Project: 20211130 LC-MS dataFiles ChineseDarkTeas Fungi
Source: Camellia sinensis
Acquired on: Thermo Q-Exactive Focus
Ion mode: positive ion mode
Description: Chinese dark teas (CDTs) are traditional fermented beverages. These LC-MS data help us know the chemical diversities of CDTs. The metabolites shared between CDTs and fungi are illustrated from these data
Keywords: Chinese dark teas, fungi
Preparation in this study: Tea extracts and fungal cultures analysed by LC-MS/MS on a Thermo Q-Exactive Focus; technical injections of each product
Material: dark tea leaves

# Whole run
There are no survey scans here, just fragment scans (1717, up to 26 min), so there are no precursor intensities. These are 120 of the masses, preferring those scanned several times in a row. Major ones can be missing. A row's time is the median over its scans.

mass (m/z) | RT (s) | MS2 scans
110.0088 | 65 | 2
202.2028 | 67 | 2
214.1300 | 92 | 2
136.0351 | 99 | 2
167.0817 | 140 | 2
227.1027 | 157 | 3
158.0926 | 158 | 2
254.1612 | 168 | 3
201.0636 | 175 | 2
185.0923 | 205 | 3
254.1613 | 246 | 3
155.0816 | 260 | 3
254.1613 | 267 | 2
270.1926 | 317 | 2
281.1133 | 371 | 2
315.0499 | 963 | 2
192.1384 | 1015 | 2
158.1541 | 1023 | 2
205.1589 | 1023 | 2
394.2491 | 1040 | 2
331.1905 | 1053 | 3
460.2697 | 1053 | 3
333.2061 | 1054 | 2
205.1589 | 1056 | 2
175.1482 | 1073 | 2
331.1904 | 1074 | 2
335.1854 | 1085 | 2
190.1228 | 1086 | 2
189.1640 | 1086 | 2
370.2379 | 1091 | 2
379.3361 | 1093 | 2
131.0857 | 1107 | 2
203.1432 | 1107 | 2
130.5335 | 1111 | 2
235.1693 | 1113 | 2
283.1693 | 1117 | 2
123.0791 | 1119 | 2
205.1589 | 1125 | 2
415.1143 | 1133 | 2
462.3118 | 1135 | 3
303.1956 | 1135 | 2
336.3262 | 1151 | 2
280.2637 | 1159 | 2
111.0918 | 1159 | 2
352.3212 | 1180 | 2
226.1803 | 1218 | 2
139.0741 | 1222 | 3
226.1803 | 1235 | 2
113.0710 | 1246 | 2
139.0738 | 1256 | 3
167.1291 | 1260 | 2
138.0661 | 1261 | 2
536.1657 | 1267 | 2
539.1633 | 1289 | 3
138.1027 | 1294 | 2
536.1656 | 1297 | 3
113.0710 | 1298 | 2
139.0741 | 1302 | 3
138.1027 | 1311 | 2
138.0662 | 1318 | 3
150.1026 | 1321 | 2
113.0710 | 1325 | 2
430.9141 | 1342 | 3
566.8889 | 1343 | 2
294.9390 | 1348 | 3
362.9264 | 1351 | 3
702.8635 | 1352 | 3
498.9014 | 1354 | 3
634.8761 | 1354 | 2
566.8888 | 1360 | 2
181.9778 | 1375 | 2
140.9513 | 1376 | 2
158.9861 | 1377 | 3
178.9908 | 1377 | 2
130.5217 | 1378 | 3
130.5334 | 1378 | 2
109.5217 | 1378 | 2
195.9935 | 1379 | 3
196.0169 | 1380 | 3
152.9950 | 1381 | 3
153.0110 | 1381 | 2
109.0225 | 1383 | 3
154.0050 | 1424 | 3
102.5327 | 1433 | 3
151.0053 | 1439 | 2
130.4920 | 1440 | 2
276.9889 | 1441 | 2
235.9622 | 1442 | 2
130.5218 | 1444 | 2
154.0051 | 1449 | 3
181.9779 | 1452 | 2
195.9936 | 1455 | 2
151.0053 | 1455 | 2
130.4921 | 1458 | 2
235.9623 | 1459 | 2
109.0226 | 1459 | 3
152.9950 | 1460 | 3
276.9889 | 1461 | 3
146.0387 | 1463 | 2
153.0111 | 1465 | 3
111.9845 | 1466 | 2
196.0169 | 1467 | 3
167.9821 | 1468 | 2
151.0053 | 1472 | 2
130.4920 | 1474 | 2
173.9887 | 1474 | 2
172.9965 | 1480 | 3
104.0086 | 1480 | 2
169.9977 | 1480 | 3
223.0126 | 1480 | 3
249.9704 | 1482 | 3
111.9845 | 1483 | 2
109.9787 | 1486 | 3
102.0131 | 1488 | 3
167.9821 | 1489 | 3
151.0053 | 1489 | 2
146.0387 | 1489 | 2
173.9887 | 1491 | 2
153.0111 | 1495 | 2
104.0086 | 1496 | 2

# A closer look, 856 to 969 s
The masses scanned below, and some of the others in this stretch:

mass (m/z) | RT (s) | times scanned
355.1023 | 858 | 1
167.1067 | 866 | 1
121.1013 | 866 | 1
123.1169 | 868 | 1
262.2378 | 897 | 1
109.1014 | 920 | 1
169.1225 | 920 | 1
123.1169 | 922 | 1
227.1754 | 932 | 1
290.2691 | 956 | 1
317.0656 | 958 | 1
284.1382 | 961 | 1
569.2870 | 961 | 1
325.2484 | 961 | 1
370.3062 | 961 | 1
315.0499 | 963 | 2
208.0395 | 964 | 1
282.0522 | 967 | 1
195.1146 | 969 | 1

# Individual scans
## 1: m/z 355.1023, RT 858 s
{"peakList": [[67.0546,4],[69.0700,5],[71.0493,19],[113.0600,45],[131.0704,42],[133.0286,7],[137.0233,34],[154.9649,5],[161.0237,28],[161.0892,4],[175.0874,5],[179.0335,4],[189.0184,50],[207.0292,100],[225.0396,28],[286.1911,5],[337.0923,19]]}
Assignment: Likely formula C16H18O9 ([M+H]+, ion C16H19O9+).
Fragment ions: 67.0546: C5H7+ | 69.0700: C5H9+ | 71.0493: C4H7O+ | 113.0600: C6H9O2+ | 131.0704: C6H11O3+ | 133.0286: C8H5O2+ | 137.0233: C7H5O3+ | 161.0237: C9H5O3+ | 179.0335: C9H7O4+ | 207.0292: C10H7O5+ | 225.0396: C10H9O6+ | 337.0923: C16H17O8+ (loss of H2O)

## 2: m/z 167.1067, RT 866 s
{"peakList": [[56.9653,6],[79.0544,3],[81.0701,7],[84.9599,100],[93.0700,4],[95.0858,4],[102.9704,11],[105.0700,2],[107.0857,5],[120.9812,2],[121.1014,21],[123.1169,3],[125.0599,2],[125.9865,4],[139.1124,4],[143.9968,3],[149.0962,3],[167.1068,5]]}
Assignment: The ion is C10H15O2+. Much of the strong signal is not assigned to this ion.

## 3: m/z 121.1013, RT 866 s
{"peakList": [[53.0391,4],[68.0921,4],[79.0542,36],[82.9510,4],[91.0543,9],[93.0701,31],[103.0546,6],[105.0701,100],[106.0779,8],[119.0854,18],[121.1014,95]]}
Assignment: The ion is C9H13+. Likely class: Benzene and substituted derivatives.
Fragment ions: 53.0391: C4H5+ (loss of C5H8) | 79.0542: C6H7+ (loss of C3H6) | 91.0543: C7H7+ (loss of C2H6) | 93.0701: C7H9+ (loss of C2H4) | 105.0701: C8H9+ (loss of CH4) | 121.1014: C9H13+ precursor

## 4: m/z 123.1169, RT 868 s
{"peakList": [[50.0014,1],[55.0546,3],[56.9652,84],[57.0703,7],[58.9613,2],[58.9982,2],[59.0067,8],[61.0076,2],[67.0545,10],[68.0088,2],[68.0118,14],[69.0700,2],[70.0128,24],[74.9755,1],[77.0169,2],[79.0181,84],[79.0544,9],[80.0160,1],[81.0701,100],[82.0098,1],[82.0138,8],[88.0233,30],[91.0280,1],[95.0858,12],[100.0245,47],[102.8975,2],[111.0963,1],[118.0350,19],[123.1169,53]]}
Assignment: The ion is C9H15+. Much of the strong signal is not assigned to this ion.

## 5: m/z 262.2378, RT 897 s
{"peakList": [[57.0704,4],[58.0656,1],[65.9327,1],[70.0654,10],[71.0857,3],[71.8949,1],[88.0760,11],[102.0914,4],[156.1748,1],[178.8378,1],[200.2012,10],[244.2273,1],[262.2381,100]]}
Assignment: The ion is C14H32NO3+. Likely class: Organonitrogen compounds.
Fragment ions: 57.0704: C4H9+ | 58.0656: C3H8N+ | 70.0654: C4H8N+ | 71.0857: C5H11+ | 88.0760: C4H10NO+ | 102.0914: C5H12NO+ | 156.1748: C10H22N+ | 200.2012: C12H26NO+ (loss of C2H6O2) | 244.2273: C14H30NO2+ (loss of H2O) | 262.2381: C14H32NO3+ precursor

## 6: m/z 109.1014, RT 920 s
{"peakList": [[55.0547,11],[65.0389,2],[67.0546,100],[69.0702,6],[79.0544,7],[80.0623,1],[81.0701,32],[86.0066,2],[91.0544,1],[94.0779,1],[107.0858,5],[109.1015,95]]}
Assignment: The ion is C8H13+.
Fragment ions: 55.0547: C4H7+ (loss of C4H6) | 67.0546: C5H7+ (loss of C3H6) | 69.0702: C5H9+ (loss of C3H4) | 79.0544: C6H7+ (loss of C2H6) | 81.0701: C6H9+ (loss of C2H4) | 109.1015: C8H13+ precursor

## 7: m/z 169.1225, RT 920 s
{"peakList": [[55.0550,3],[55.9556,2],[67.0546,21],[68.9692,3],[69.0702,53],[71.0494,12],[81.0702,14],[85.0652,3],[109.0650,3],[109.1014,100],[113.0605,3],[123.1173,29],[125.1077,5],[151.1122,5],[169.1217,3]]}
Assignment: The ion is C10H17O2+.
Fragment ions: 67.0546: C5H7+ | 69.0702: C5H9+ | 71.0494: C4H7O+ (loss of C6H10O) | 81.0702: C6H9+ (loss of C4H8O2) | 109.1014: C8H13+ (loss of C2H4O2) | 123.1173: C9H15+ (loss of CH2O2) | 151.1122: C10H15O+ (loss of H2O) | 169.1217: C10H17O2+ precursor

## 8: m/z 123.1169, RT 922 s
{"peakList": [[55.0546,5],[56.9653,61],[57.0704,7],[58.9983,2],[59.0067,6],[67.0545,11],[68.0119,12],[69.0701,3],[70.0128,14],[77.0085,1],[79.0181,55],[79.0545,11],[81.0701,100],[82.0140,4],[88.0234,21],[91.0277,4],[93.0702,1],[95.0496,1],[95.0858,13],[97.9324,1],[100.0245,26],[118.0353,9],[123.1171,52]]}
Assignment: The ion is C9H15+.

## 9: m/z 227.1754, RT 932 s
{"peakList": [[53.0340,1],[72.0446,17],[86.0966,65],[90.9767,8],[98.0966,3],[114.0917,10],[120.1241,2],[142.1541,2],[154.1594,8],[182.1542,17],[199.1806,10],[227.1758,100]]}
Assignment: The ion is C12H23N2O2+. Likely class: Carboxylic acids and derivatives.
Fragment ions: 72.0446: C3H6NO+ | 86.0966: C5H12N+ | 98.0966: C6H12N+ | 114.0917: C6H12NO+ | 154.1594: C10H20N+ (loss of C2H3NO2) | 182.1542: C11H20NO+ (loss of CH3NO) | 199.1806: C11H23N2O+ (loss of CO) | 227.1758: C12H23N2O2+ precursor

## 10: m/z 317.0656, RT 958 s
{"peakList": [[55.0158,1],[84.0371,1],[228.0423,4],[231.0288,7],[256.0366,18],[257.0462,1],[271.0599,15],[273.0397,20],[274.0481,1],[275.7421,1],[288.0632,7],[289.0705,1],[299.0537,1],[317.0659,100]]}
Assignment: The ion is C16H13O7+.
Fragment ions: 228.0423: C13H8O4+• | 231.0288: C12H7O5+ (loss of C4H6O2) | 256.0366: C14H8O5+• | 271.0599: C15H11O5+ (loss of CH2O2) | 273.0397: C14H9O6+ (loss of C2H4O) | 288.0632: C15H12O6+• | 289.0705: C15H13O6+ (loss of CO) | 317.0659: C16H13O7+ precursor

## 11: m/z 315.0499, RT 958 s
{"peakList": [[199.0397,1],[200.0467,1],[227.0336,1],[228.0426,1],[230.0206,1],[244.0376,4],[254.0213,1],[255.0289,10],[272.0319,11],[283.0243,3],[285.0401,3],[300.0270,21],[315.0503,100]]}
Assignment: Likely formula C16H10O7 ([M+H]+, ion C16H11O7+).
Fragment ions: 244.0376: C13H8O5+• | 272.0319: C14H8O6+• | 285.0401: C15H9O6+ (loss of CH2O) | 300.0270: C15H8O7+• | 315.0503: C16H11O7+ precursor

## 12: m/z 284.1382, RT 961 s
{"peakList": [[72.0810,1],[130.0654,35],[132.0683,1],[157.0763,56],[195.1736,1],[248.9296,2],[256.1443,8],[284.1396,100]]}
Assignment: Precursor loses CO to 256.1443. Low-mass fragments fit 157.0763 C10H9N2+, 130.0654 C9H8N+. Possible markers: 130.0654 (indole methylene).

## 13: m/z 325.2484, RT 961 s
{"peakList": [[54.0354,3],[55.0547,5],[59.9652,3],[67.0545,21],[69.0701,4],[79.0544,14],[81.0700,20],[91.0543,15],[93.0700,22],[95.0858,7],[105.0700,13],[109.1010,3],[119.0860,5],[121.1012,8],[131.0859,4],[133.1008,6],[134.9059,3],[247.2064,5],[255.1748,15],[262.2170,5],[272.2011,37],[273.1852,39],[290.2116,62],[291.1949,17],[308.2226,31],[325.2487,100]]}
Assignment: The ion is C18H33N2O3+.
Fragment ions: 55.0547: C4H7+ | 67.0545: C5H7+ | 69.0701: C5H9+ | 79.0544: C6H7+ | 81.0700: C6H9+ | 91.0543: C7H7+ | 93.0700: C7H9+ | 95.0858: C7H11+ | 105.0700: C8H9+ | 109.1010: C8H13+ | 119.0860: C9H11+ | 121.1012: C9H13+ | 131.0859: C10H11+ | 133.1008: C10H13+ | 247.2064: C17H27O+ (loss of CH6N2O2) | 262.2170: C17H28NO+ (loss of CH5NO2) | 272.2011: C18H26NO+ (loss of 2 H2O + NH3) | 290.2116: C18H28NO2+ (loss of H2O + NH3) | 308.2226: C18H30NO3+ (loss of NH3) | 325.2487: C18H33N2O3+ precursor

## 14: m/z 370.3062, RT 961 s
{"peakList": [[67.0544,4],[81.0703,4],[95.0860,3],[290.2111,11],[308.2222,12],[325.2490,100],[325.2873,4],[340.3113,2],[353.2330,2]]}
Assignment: Precursor loses C2H7N to 325.2490. Tentative formulas, best first: C20H40N3O3+ 0.50. The first would be C20H39N3O3 as [M+H]+. Under C20H40N3O3+: fragments: 325.2490 C18H33N2O3+, 81.0703 C6H9+, 67.0544 C5H7+.

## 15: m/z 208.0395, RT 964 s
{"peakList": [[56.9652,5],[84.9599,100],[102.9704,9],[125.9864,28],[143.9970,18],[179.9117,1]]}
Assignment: Likely inorganic or metal-containing ion.

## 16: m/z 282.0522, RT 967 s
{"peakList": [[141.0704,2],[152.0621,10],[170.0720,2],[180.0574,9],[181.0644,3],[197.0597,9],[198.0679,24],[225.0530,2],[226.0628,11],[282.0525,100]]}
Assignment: Low-mass fragments fit 141.0704 C11H9+. Tentative formulas, best first: C12H13NO5P+ 0.26; C9H13N3NaO4S+ 0.08.

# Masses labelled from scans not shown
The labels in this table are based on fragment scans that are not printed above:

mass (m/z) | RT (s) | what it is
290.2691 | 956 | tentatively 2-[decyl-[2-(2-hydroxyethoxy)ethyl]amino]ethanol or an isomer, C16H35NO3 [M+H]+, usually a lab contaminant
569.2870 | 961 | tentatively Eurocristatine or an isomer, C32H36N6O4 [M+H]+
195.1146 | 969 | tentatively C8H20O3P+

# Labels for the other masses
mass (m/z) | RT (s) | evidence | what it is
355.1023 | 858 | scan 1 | probably C16H18O9 [M+H]+
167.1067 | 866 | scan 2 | probably C10H15O2+ (the spectrum may be mixed)
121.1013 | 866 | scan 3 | C9H13+
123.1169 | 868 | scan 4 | probably C9H15+ (the spectrum may be mixed)
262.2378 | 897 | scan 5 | C14H32NO3+
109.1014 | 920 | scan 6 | C8H13+
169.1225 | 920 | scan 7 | C10H17O2+
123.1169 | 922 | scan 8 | probably C9H15+
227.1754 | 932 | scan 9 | C12H23N2O2+
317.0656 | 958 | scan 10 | C16H13O7+
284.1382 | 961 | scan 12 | unknown
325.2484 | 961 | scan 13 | C18H33N2O3+
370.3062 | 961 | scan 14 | unknown
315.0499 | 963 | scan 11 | probably C16H10O7 [M+H]+
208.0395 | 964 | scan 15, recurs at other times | probably an inorganic or metal-containing ion (perhaps background, or a peak's tail)
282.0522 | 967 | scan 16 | unknown